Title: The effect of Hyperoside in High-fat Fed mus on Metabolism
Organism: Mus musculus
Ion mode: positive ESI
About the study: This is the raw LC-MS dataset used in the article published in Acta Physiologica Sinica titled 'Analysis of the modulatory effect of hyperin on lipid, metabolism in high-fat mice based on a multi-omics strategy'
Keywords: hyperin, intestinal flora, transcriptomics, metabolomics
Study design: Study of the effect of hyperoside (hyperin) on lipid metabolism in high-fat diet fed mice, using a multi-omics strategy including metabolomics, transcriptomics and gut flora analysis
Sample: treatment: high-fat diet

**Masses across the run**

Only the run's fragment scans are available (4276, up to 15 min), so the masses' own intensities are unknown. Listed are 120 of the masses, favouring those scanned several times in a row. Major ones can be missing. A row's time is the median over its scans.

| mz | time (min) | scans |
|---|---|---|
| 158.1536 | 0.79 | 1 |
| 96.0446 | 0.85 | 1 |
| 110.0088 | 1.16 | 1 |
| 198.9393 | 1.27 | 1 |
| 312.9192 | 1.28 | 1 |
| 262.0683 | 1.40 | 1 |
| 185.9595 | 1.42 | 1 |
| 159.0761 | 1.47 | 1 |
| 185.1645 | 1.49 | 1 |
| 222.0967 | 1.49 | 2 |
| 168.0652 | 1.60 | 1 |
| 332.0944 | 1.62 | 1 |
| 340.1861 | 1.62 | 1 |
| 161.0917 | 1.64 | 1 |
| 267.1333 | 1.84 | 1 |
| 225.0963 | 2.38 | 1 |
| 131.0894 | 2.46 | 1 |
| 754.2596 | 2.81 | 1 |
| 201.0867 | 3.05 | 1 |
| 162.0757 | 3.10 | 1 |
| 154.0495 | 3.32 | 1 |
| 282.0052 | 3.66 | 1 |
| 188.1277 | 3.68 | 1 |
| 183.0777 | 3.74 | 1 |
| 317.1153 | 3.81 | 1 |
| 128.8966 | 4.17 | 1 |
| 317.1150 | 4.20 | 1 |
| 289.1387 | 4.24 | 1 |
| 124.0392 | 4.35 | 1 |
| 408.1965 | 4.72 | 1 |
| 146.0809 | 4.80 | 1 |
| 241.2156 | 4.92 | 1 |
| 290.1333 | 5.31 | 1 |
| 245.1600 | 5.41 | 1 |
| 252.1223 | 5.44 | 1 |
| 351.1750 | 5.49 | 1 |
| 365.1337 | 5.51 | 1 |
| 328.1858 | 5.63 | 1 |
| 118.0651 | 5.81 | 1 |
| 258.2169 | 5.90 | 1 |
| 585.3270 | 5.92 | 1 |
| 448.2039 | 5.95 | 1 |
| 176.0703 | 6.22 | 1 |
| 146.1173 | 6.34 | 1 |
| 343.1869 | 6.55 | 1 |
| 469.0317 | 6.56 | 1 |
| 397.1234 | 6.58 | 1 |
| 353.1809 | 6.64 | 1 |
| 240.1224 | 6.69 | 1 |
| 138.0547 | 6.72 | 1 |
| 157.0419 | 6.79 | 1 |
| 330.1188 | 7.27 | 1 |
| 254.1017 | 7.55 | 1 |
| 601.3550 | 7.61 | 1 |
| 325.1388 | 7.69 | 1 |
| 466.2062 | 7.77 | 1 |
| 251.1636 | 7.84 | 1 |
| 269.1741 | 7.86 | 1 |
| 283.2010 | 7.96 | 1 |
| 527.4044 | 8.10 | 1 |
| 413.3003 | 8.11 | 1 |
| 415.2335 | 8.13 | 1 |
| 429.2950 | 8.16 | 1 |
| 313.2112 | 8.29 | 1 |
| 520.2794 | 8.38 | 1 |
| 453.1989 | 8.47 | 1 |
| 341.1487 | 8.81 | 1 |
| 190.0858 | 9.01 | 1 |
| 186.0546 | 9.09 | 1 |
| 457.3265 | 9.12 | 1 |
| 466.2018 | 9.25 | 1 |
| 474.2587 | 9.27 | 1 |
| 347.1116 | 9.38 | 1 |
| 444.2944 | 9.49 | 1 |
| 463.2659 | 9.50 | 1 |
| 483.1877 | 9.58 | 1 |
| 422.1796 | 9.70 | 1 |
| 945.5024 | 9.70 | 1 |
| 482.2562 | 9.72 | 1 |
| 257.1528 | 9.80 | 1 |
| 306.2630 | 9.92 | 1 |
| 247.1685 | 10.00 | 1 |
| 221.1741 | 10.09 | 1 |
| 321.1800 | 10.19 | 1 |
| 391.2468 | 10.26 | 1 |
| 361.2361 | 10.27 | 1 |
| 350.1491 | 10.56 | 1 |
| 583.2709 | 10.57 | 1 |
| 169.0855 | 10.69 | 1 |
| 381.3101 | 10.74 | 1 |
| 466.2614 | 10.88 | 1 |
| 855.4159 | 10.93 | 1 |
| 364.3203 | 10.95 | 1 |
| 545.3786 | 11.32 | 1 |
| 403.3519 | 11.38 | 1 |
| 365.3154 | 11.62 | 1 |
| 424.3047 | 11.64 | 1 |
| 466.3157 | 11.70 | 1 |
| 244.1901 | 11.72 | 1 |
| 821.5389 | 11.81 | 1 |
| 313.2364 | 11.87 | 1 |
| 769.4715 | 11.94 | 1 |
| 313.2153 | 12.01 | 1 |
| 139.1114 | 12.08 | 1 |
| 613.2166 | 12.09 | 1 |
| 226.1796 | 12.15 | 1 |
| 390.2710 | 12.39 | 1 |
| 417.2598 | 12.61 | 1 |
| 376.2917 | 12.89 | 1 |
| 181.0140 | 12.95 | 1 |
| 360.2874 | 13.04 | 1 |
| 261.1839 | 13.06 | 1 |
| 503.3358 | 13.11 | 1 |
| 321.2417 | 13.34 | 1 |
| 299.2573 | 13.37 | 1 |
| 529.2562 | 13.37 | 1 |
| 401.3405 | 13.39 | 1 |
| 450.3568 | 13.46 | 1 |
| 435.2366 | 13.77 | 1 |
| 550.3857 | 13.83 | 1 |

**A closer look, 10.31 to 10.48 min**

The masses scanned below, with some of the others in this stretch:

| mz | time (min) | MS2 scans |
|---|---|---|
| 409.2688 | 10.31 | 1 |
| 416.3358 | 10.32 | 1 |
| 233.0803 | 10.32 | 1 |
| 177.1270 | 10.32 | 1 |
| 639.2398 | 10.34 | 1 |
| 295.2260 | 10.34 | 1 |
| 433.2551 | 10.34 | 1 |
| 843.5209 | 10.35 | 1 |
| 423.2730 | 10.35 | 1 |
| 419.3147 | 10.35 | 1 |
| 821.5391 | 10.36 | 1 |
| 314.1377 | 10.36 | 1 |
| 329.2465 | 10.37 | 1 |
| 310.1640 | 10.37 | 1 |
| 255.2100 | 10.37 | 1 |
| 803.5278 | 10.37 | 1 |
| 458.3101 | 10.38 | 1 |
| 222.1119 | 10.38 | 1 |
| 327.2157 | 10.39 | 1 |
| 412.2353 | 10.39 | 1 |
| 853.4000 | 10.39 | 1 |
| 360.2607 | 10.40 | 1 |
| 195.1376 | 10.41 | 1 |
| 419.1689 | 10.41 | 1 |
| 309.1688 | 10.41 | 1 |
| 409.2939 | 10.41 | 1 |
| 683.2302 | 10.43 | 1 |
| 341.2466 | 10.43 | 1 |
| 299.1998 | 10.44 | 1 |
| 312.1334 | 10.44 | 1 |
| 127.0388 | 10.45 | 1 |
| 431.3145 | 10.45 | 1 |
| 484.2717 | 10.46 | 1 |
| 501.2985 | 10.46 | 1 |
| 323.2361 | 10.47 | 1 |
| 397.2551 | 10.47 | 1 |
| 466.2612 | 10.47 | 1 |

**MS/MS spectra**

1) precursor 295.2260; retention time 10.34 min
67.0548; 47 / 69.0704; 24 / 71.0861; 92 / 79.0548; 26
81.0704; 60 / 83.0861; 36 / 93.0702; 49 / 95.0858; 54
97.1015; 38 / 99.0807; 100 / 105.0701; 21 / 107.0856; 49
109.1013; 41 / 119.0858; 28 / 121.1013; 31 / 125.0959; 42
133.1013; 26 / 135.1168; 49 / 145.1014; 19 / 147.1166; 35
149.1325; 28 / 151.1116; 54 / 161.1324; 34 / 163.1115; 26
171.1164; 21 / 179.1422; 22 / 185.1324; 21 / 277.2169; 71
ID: Likely formula C18H30O3 ([M+H]+, ion C18H31O3+). Likely class: Fatty Acyls.
Assigned peaks: 277.2169 = C18H29O2+ (H2O lost); 179.1422 = C12H19O+ (C6H12O2 lost); 163.1115 = C11H15O+ (C7H16O2 lost); 161.1324 = C12H17+ (C6H14O3 lost); 151.1116 = C10H15O+ (C8H16O2 lost); 149.1325 = C11H17+ (C7H14O3 lost); 147.1166 = C11H15+ (C7H16O3 lost); 145.1014 = C11H13+; 135.1168 = C10H15+ (C8H16O3 lost); 133.1013 = C10H13+ (C8H18O3 lost); 125.0959 = C8H13O+ (C10H18O2 lost); 121.1013 = C9H13+ (C9H18O3 lost); 119.0858 = C9H11+ (C9H20O3 lost); 109.1013 = C8H13+ (C10H18O3 lost); 107.0856 = C8H11+ (C10H20O3 lost); 105.0701 = C8H9+ (C10H22O3 lost); 99.0807 = C6H11O+ (C12H20O2 lost); 97.1015 = C7H13+ (C11H18O3 lost); 95.0858 = C7H11+; 93.0702 = C7H9+; 83.0861 = C6H11+; 81.0704 = C6H9+; 79.0548 = C6H7+; 71.0861 = C5H11+; 69.0704 = C5H9+; 67.0548 = C5H7+

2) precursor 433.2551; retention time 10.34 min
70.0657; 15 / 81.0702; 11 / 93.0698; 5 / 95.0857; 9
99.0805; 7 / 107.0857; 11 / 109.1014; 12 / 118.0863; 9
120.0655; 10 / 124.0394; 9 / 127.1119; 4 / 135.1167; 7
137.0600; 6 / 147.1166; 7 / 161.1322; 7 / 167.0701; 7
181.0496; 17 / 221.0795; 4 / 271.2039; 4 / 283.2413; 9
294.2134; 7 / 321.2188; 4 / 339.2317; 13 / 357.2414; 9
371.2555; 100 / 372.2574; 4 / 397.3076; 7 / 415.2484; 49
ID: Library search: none. No formula scored well. By mass alone: 161.1322 C12H17+, 147.1166 C11H15+, 137.0600 C8H9O2+, 135.1167 C10H15+, 124.0394 C6H6NO2+, 120.0655 C4H10NO3+, 118.0863 C5H12NO2+, 109.1014 C8H13+, 107.0857 C8H11+, 99.0805 C6H11O+, 95.0857 C7H11+, 93.0698 C7H9+, 81.0702 C6H9+.

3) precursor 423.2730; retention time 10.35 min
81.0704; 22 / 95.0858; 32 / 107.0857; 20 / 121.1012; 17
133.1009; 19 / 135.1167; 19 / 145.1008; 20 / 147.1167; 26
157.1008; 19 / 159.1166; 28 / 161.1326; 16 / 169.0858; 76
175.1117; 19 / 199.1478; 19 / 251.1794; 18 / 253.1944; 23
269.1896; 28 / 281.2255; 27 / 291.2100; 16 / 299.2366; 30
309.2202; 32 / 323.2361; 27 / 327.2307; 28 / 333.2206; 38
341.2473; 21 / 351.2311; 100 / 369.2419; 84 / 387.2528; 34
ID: Likely formula C24H38O6 ([M+H]+, ion C24H39O6+). Likely class: Steroids and steroid derivatives.
Assigned peaks: 387.2528 = C24H35O4+ (2 H2O lost); 369.2419 = C24H33O3+ (3 H2O lost); 351.2311 = C24H31O2+; 341.2473 = C23H33O2+; 333.2206 = C24H29O+; 323.2361 = C23H31O+; 299.2366 = C21H31O+ (C3H8O5 lost); 291.2100 = C22H27+; 281.2255 = C21H29+; 199.1478 = C15H19+; 175.1117 = C12H15O+; 169.0858 = C9H13O3+; 161.1326 = C12H17+; 159.1166 = C12H15+; 157.1008 = C12H13+; 147.1167 = C11H15+; 145.1008 = C11H13+; 135.1167 = C10H15+; 133.1009 = C10H13+; 121.1012 = C9H13+; 107.0857 = C8H11+; 95.0858 = C7H11+; 81.0704 = C6H9+

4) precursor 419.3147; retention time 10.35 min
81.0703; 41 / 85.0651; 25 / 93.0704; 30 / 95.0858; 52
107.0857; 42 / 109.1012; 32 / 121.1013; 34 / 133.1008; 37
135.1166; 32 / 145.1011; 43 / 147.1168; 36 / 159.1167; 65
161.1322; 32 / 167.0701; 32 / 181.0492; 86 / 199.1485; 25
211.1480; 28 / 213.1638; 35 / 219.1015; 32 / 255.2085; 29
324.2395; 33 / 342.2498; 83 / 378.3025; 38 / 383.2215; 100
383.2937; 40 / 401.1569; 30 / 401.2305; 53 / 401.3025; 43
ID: Ion formula C26H43O4+; adduct and structure open. Likely class: Steroids and steroid derivatives.
Assigned peaks: 383.2937 = C26H39O2+ (2 H2O lost); 219.1015 = C13H15O3+; 213.1638 = C16H21+; 211.1480 = C16H19+; 199.1485 = C15H19+; 181.0492 = C9H9O4+; 167.0701 = C9H11O3+; 161.1322 = C12H17+; 159.1167 = C12H15+; 147.1168 = C11H15+; 145.1011 = C11H13+; 135.1166 = C10H15+; 133.1008 = C10H13+; 121.1013 = C9H13+; 109.1012 = C8H13+; 107.0857 = C8H11+; 95.0858 = C7H11+; 93.0704 = C7H9+; 85.0651 = C5H9O+; 81.0703 = C6H9+

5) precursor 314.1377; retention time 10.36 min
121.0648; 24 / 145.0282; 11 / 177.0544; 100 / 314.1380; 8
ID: Ion formula C18H20NO4+; adduct and structure open. Likely class: Phenols.
Assigned peaks: 314.1380 = C18H20NO4+ precursor; 177.0544 = C10H9O3+ (C8H11NO lost); 145.0282 = C9H5O2+ (C9H15NO2 lost); 121.0648 = C8H9O+ (C10H11NO3 lost)

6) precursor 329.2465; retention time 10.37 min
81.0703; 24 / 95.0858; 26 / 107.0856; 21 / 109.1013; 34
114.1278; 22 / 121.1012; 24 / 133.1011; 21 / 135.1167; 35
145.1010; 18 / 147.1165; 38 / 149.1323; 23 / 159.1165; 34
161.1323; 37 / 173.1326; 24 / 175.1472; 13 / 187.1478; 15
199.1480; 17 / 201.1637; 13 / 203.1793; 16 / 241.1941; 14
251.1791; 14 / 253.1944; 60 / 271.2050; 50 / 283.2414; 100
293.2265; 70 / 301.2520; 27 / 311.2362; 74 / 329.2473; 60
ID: Ion formula C22H33O2+; adduct and structure open.
Assigned peaks: 329.2473 = C22H33O2+ precursor; 311.2362 = C22H31O+ (H2O lost); 301.2520 = C21H33O+ (CO lost); 293.2265 = C22H29+ (2 H2O lost); 283.2414 = C21H31+ (CH2O2 lost); 271.2050 = C19H27O+ (C3H6O lost); 253.1944 = C19H25+ (C3H8O2 lost); 251.1791 = C19H23+; 241.1941 = C18H25+ (C4H8O2 lost); 203.1793 = C15H23+ (C7H10O2 lost); 201.1637 = C15H21+ (C7H12O2 lost); 199.1480 = C15H19+ (C7H14O2 lost); 187.1478 = C14H19+ (C8H14O2 lost); 175.1472 = C13H19+ (C9H14O2 lost); 173.1326 = C13H17+ (C9H16O2 lost); 161.1323 = C12H17+ (C10H16O2 lost); 159.1165 = C12H15+ (C10H18O2 lost); 149.1323 = C11H17+ (C11H16O2 lost); 147.1165 = C11H15+ (C11H18O2 lost); 145.1010 = C11H13+ (C11H20O2 lost); 135.1167 = C10H15+ (C12H18O2 lost); 133.1011 = C10H13+ (C12H20O2 lost); 121.1012 = C9H13+; 109.1013 = C8H13+; 107.0856 = C8H11+; 95.0858 = C7H11+; 81.0703 = C6H9+

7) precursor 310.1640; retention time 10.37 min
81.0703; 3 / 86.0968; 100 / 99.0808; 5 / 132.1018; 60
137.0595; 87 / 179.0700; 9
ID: Ion formula C16H24NO5+; adduct and structure open. Likely class: Carboxylic acids and derivatives.
Assigned peaks: 179.0700 = C10H11O3+ (C6H13NO2 lost); 137.0595 = C8H9O2+ (C8H15NO3 lost); 132.1018 = C6H14NO2+ (C10H10O3 lost); 99.0808 = C6H11O+; 86.0968 = C5H12N+

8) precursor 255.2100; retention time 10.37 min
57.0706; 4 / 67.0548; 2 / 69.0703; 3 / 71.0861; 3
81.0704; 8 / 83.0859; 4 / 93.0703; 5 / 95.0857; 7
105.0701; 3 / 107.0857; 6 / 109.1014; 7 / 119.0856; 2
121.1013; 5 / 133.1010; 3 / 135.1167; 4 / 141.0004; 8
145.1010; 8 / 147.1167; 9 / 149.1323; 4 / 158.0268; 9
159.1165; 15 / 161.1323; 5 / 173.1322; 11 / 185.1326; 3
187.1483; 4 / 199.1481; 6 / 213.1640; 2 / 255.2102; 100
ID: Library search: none. No formula scored well. Precursor loses C3H6 to 213.1640, C4H8 to 199.1481, C5H8 to 187.1483. By mass alone: 173.1322 C13H17+, 161.1323 C12H17+, 159.1165 C12H15+, 149.1323 C11H17+, 147.1167 C11H15+, 145.1010 C11H13+, 135.1167 C10H15+, 133.1010 C10H13+, 121.1013 C9H13+, 119.0856 C9H11+, 109.1014 C8H13+, 107.0857 C8H11+, 105.0701 C8H9+, 95.0857 C7H11+, 93.0703 C7H9+, 83.0859 C6H11+, 69.0703 C5H9+.

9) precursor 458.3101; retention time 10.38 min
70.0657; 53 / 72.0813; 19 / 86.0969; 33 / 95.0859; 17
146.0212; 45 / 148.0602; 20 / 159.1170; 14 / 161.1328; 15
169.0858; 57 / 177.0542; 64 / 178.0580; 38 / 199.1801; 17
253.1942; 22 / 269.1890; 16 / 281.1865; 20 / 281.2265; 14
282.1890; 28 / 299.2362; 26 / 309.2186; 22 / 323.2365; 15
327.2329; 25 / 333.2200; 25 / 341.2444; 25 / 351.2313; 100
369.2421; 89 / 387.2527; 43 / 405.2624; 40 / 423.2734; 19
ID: Best ion formula, uncertain: C24H44NO7+. Likely class: Steroids and steroid derivatives.
Assigned peaks: 423.2734 = C24H39O6+ (H2O + NH3 lost); 405.2624 = C24H37O5+ (2 H2O + NH3 lost); 387.2527 = C24H35O4+; 369.2421 = C24H33O3+; 323.2365 = C23H31O+; 299.2362 = C21H31O+; 281.2265 = C21H29+; 177.0542 = C10H9O3+; 169.0858 = C9H13O3+; 161.1328 = C12H17+; 159.1170 = C12H15+; 148.0602 = C5H10NO4+; 95.0859 = C7H11+; 86.0969 = C5H12N+; 72.0813 = C4H10N+; 70.0657 = C4H8N+
Possible structures for C24H40O7 [M+NH4]+ (probability): 14% CC(CCC(=O)O)C1CCC2C3C(O)CC4CC(O)CC(O)(O)C4(C)C3CC(O)C12C; 5% CC(CCC(=O)O)C1CCC2C3C(CC(O)C12C)C1(C)CCC(O)(O)CC1CC3(O)O; 3% CC(CCC(=O)O)C1CCC2C3C(O)C(O)C4CC(O)(O)CCC4(C)C3CC(O)C12C; 78% something else

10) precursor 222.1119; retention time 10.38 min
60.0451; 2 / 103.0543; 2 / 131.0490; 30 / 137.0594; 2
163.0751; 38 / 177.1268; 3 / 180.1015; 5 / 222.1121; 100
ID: Tentatively N-[3-(4-hydroxy-3-methoxyphenyl)prop-2-enyl]acetamide, COc1cc(C=CCNC(C)=O)ccc1O or a related isomer (C12H15NO3, [M+H]+). Likely class: Phenols.
Assigned peaks: 222.1121 = C12H16NO3+ precursor; 180.1015 = C10H14NO2+ (C2H2O lost); 163.0751 = C10H11O2+ (C2H5NO lost); 137.0594 = C8H9O2+ (C4H7NO lost); 131.0490 = C9H7O+ (C3H9NO2 lost); 60.0451 = C2H6NO+ (C10H10O2 lost)
Possible structures for C12H15NO3 [M+H]+ (probability): 39% N-[3-(4-hydroxy-3-methoxyphenyl)prop-2-enyl]acetamide, COc1cc(C=CCNC(C)=O)ccc1O; 61% something else

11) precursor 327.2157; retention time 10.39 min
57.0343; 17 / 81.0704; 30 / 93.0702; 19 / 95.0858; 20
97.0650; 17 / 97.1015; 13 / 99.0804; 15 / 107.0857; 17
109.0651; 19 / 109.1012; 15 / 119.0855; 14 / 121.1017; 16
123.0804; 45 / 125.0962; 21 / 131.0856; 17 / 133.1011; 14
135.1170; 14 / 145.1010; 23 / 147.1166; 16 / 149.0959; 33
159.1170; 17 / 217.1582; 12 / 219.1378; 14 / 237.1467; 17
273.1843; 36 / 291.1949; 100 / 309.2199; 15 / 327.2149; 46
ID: Likely formula C18H30O5 ([M+H]+, ion C18H31O5+).
Assigned peaks: 327.2149 = C18H31O5+ precursor; 291.1949 = C18H27O3+ (2 H2O lost); 273.1843 = C18H25O2+ (3 H2O lost); 217.1582 = C15H21O+; 159.1170 = C12H15+; 149.0959 = C10H13O+ (C8H18O4 lost); 147.1166 = C11H15+ (C7H16O5 lost); 145.1010 = C11H13+; 135.1170 = C10H15+ (C8H16O5 lost); 133.1011 = C10H13+ (C8H18O5 lost); 131.0856 = C10H11+; 125.0962 = C8H13O+; 123.0804 = C8H11O+; 121.1017 = C9H13+; 119.0855 = C9H11+; 109.1012 = C8H13+; 109.0651 = C7H9O+; 107.0857 = C8H11+; 99.0804 = C6H11O+; 97.1015 = C7H13+; 97.0650 = C6H9O+; 95.0858 = C7H11+; 93.0702 = C7H9+; 81.0704 = C6H9+; 57.0343 = C3H5O+

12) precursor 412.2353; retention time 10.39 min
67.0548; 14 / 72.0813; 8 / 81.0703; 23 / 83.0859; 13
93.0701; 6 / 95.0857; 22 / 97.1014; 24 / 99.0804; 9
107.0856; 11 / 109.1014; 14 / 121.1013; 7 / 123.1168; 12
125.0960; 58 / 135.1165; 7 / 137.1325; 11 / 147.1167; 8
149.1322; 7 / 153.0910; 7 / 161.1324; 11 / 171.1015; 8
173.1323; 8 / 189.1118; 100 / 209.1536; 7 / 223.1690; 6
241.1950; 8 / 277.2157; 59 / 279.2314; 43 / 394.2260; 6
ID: Best ion formula, uncertain: C18H38NO7S+.
Assigned peaks: 394.2260 = C18H36NO6S+ (H2O lost); 223.1690 = C14H23O2+; 209.1536 = C13H21O2+; 189.1118 = C9H17O4+; 173.1323 = C13H17+; 171.1015 = C9H15O3+; 161.1324 = C12H17+; 153.0910 = C9H13O2+; 149.1322 = C11H17+; 147.1167 = C11H15+; 137.1325 = C10H17+; 135.1165 = C10H15+; 125.0960 = C8H13O+; 123.1168 = C9H15+; 121.1013 = C9H13+; 109.1014 = C8H13+; 107.0856 = C8H11+; 99.0804 = C6H11O+; 97.1014 = C7H13+; 95.0857 = C7H11+; 93.0701 = C7H9+; 83.0859 = C6H11+; 81.0703 = C6H9+; 67.0548 = C5H7+

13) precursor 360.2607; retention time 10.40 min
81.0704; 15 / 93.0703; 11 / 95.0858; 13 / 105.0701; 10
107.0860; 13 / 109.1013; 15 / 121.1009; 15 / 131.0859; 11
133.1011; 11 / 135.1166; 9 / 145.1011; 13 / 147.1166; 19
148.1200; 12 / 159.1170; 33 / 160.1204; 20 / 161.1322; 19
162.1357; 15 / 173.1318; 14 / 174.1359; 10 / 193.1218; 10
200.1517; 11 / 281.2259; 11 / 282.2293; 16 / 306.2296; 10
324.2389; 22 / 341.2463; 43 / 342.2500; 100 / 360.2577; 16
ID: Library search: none. No formula scored well. Precursor loses H2O to 342.2500. By mass alone: 161.1322 C12H17+, 159.1170 C12H15+, 147.1166 C11H15+, 145.1011 C11H13+, 135.1166 C10H15+, 133.1011 C10H13+, 131.0859 C10H11+, 121.1009 C9H13+, 109.1013 C8H13+, 105.0701 C8H9+, 95.0858 C7H11+, 93.0703 C7H9+.

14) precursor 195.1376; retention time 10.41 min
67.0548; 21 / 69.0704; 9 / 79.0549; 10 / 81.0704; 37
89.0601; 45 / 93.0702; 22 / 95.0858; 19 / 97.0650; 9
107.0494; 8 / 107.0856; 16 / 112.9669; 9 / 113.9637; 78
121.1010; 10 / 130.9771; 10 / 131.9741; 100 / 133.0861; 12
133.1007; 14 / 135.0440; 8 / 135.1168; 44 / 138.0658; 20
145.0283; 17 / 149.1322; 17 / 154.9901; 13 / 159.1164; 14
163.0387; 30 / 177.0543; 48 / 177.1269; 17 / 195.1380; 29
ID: Ion formula C12H19O2+; adduct and structure open.

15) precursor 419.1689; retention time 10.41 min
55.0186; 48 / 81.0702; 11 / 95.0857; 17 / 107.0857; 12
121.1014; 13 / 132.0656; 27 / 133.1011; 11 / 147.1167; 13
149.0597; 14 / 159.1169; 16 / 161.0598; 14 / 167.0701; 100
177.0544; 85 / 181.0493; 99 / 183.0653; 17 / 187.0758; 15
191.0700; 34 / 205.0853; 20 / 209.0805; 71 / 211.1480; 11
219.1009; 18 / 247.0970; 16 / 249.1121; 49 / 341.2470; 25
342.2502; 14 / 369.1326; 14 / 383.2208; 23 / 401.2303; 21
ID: Ion formula C22H27O8+; adduct and structure open.
Assigned peaks: 369.1326 = C21H21O6+; 249.1121 = C14H17O4+ (C8H10O4 lost); 247.0970 = C14H15O4+ (C8H12O4 lost); 219.1009 = C13H15O3+; 211.1480 = C16H19+; 209.0805 = C11H13O4+; 205.0853 = C12H13O3+; 191.0700 = C11H11O3+; 187.0758 = C12H11O2+; 183.0653 = C9H11O4+; 181.0493 = C9H9O4+; 177.0544 = C10H9O3+; 167.0701 = C9H11O3+; 161.0598 = C10H9O2+; 159.1169 = C12H15+; 149.0597 = C9H9O2+; 147.1167 = C11H15+; 133.1011 = C10H13+; 121.1014 = C9H13+; 107.0857 = C8H11+; 95.0857 = C7H11+; 81.0702 = C6H9+; 55.0186 = C3H3O+
Possible structures (probability): 15% syringaresinol, COc1cc(C2OCC3C(c4cc(OC)c(O)c(OC)c4)OCC23)cc(OC)c1O as [M+H]+; 5% COc1cc(C2OC(c3cc(OC)c(O)c(OC)c3)C(CO)C2CO)cc(OC)c1O as [M+H-H2O]+; 80% something else

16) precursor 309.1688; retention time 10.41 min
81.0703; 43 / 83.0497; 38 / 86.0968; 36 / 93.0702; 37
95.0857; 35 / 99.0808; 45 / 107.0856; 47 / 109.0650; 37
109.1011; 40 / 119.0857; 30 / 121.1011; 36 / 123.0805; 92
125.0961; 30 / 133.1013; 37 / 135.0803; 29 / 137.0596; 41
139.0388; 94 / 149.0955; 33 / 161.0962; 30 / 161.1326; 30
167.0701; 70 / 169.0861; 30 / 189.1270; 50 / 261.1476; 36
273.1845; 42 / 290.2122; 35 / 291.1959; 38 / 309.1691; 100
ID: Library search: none. No formula scored well. By mass alone: 169.0861 C9H13O3+, 161.1326 C12H17+, 139.0388 C7H7O3+, 137.0596 C8H9O2+, 135.0803 C9H11O+, 133.1013 C10H13+, 125.0961 C8H13O+, 123.0805 C8H11O+, 121.1011 C9H13+, 119.0857 C9H11+, 109.1011 C8H13+, 109.0650 C7H9O+, 107.0856 C8H11+, 99.0808 C6H11O+, 95.0857 C7H11+, 93.0702 C7H9+, 86.0968 C5H12N+, 81.0703 C6H9+.

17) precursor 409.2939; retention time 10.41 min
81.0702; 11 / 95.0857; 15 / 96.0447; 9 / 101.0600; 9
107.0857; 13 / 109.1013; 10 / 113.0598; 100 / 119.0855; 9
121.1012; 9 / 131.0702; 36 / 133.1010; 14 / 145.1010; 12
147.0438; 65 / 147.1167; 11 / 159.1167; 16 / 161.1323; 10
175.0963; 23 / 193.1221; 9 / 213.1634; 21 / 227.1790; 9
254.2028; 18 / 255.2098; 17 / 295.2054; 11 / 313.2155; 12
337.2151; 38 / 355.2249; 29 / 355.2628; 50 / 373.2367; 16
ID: [M+H]+ of C24H40O5; probably avicholic acid, CC(CCC(=O)O)C1C(O)CC2C3C(O)CC4CC(O)CCC4(C)C3CCC21C or a near isomer. Likely class: Steroids and steroid derivatives.
Assigned peaks: 355.2628 = C24H35O2+ (3 H2O lost); 313.2155 = C21H29O2+; 295.2054 = C21H27O+; 213.1634 = C16H21+; 193.1221 = C12H17O2+; 175.0963 = C8H15O4+; 161.1323 = C12H17+; 159.1167 = C12H15+; 147.1167 = C11H15+; 147.0438 = C9H7O2+; 145.1010 = C11H13+; 133.1010 = C10H13+; 131.0702 = C6H11O3+; 121.1012 = C9H13+; 119.0855 = C9H11+; 113.0598 = C6H9O2+; 109.1013 = C8H13+; 107.0857 = C8H11+; 101.0600 = C5H9O2+; 95.0857 = C7H11+; 81.0702 = C6H9+

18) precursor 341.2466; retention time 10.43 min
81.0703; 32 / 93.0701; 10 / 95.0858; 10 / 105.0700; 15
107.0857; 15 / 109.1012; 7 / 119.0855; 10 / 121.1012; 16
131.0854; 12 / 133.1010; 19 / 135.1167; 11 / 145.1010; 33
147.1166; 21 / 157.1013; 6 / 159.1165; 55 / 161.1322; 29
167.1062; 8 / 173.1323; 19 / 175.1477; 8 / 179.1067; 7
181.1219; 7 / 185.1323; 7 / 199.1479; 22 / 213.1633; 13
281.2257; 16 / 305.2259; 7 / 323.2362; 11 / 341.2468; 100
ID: Ion formula C23H33O2+; adduct and structure open. May be an in-source fragment.
Assigned peaks: 341.2468 = C23H33O2+ precursor; 323.2362 = C23H31O+ (H2O lost); 305.2259 = C23H29+ (2 H2O lost); 281.2257 = C21H29+ (C2H4O2 lost); 213.1633 = C16H21+ (C7H12O2 lost); 199.1479 = C15H19+ (C8H14O2 lost); 185.1323 = C14H17+ (C9H16O2 lost); 181.1219 = C11H17O2+ (C12H16 lost); 179.1067 = C11H15O2+ (C12H18 lost); 175.1477 = C13H19+ (C10H14O2 lost); 173.1323 = C13H17+ (C10H16O2 lost); 167.1062 = C10H15O2+ (C13H18 lost); 161.1322 = C12H17+ (C11H16O2 lost); 159.1165 = C12H15+ (C11H18O2 lost); 157.1013 = C12H13+ (C11H20O2 lost); 147.1166 = C11H15+ (C12H18O2 lost); 145.1010 = C11H13+ (C12H20O2 lost); 135.1167 = C10H15+; 133.1010 = C10H13+; 131.0854 = C10H11+; 121.1012 = C9H13+; 119.0855 = C9H11+; 109.1012 = C8H13+; 107.0857 = C8H11+; 105.0700 = C8H9+; 95.0858 = C7H11+; 93.0701 = C7H9+; 81.0703 = C6H9+

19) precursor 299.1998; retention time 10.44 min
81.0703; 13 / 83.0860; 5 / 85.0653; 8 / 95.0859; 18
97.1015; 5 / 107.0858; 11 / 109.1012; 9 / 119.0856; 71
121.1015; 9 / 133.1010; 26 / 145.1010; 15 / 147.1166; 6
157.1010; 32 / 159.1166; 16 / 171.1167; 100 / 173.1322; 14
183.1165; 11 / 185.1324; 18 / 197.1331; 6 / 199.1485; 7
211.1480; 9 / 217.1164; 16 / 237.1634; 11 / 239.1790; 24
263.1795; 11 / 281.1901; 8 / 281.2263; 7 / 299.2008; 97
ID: Ion formula C20H27O2+; adduct and structure open.
Assigned peaks: 299.2008 = C20H27O2+ precursor; 281.1901 = C20H25O+ (H2O lost); 263.1795 = C20H23+ (2 H2O lost); 239.1790 = C18H23+ (C2H4O2 lost); 237.1634 = C18H21+ (C2H6O2 lost); 211.1480 = C16H19+ (C4H8O2 lost); 199.1485 = C15H19+ (C5H8O2 lost); 197.1331 = C15H17+ (C5H10O2 lost); 185.1324 = C14H17+ (C6H10O2 lost); 183.1165 = C14H15+ (C6H12O2 lost); 173.1322 = C13H17+ (C7H10O2 lost); 171.1167 = C13H15+ (C7H12O2 lost); 159.1166 = C12H15+ (C8H12O2 lost); 157.1010 = C12H13+ (C8H14O2 lost); 147.1166 = C11H15+ (C9H12O2 lost); 145.1010 = C11H13+ (C9H14O2 lost); 133.1010 = C10H13+ (C10H14O2 lost); 121.1015 = C9H13+ (C11H14O2 lost); 119.0856 = C9H11+ (C11H16O2 lost); 109.1012 = C8H13+ (C12H14O2 lost); 107.0858 = C8H11+ (C12H16O2 lost); 97.1015 = C7H13+; 95.0859 = C7H11+; 85.0653 = C5H9O+; 83.0860 = C6H11+; 81.0703 = C6H9+

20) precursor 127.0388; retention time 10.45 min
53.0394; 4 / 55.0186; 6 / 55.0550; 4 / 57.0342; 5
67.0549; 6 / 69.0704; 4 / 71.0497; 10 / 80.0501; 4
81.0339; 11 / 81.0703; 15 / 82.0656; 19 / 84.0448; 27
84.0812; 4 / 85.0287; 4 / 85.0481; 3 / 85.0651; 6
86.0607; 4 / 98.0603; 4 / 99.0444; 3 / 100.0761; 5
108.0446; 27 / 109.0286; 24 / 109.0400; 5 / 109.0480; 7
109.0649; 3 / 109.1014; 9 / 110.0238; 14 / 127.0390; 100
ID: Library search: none. No formula scored well. Precursor loses H2O to 109.0286, C2H2O to 85.0287, CH2O2 to 81.0339, C2H2O3 to 53.0394. By mass alone: 109.0286 C6H5O2+, 99.0444 C5H7O2+, 85.0287 C4H5O2+, 81.0339 C5H5O+.

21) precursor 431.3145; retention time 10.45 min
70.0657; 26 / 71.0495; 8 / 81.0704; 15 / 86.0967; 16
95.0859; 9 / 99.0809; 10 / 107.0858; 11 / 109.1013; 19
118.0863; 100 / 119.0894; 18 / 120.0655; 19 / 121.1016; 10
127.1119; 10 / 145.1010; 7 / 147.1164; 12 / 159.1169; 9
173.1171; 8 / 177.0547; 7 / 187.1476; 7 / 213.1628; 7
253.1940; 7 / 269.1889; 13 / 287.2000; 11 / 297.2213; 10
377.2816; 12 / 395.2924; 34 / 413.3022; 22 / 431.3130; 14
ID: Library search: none. No formula scored well. By mass alone: 173.1171 C9H17O3+, 159.1169 C12H15+, 147.1164 C11H15+, 145.1010 C11H13+, 127.1119 C8H15O+, 121.1016 C9H13+, 120.0655 C4H10NO3+, 118.0863 C5H12NO2+, 109.1013 C8H13+, 107.0858 C8H11+, 99.0809 C6H11O+, 95.0859 C7H11+, 86.0967 C5H12N+, 71.0495 C4H7O+.

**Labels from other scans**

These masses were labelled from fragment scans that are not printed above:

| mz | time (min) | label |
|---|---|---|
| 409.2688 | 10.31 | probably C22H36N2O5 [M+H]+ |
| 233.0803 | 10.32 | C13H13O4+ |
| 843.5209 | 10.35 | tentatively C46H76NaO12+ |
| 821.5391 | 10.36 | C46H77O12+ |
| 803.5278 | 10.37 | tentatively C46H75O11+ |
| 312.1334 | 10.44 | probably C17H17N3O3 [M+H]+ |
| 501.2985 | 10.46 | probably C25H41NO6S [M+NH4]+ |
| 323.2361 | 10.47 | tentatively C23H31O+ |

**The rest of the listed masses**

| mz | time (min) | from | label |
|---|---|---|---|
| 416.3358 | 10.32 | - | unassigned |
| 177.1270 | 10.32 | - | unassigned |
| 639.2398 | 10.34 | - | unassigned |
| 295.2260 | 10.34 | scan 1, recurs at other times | probably C18H30O3 [M+H]+ (perhaps background, or a peak's tail) |
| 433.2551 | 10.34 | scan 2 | unassigned |
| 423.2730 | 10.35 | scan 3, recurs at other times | probably C24H38O6 [M+H]+ (perhaps background, or a peak's tail) |
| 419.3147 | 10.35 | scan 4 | C26H43O4+ |
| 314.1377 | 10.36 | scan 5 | C18H20NO4+ |
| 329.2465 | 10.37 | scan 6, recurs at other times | C22H33O2+ (perhaps background, or a peak's tail) |
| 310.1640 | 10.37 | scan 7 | C16H24NO5+ |
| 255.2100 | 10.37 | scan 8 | unassigned |
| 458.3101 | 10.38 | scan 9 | tentatively C24H44NO7+ |
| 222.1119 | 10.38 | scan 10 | tentatively N-[3-(4-hydroxy-3-methoxyphenyl)prop-2-enyl]acetamide or an isomer, C12H15NO3 [M+H]+ |
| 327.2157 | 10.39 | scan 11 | probably C18H30O5 [M+H]+ |
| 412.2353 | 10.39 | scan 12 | tentatively C18H38NO7S+ |
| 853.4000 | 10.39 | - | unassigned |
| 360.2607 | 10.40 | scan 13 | unassigned |
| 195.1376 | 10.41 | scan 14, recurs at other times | probably C12H19O2+ (perhaps background, or a peak's tail) |
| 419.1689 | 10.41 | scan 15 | C22H27O8+ |
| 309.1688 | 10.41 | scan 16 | unassigned |
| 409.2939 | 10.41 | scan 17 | likely avicholic acid or an isomer, C24H40O5 [M+H]+ |
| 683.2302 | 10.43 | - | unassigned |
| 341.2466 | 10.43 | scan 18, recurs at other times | C23H33O2+ (perhaps background, or a peak's tail) |
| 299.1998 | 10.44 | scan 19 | C20H27O2+ |
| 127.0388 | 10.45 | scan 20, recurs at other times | unassigned (perhaps background, or a peak's tail) |
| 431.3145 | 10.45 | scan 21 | unassigned |
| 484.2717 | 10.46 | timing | probably [M+H]+ of the molecule that gives 501.2985 (C25H41NO6S) |
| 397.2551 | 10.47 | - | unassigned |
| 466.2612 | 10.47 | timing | probably [M+H-H2O]+ of the molecule that gives 501.2985 (C25H41NO6S) |

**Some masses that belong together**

- At 10.46 min, 3 masses probably come from one molecule, C25H41NO6S: 501.2985 [M+NH4]+, 484.2717 [M+H]+ and 466.2612 [M+H-H2O]+.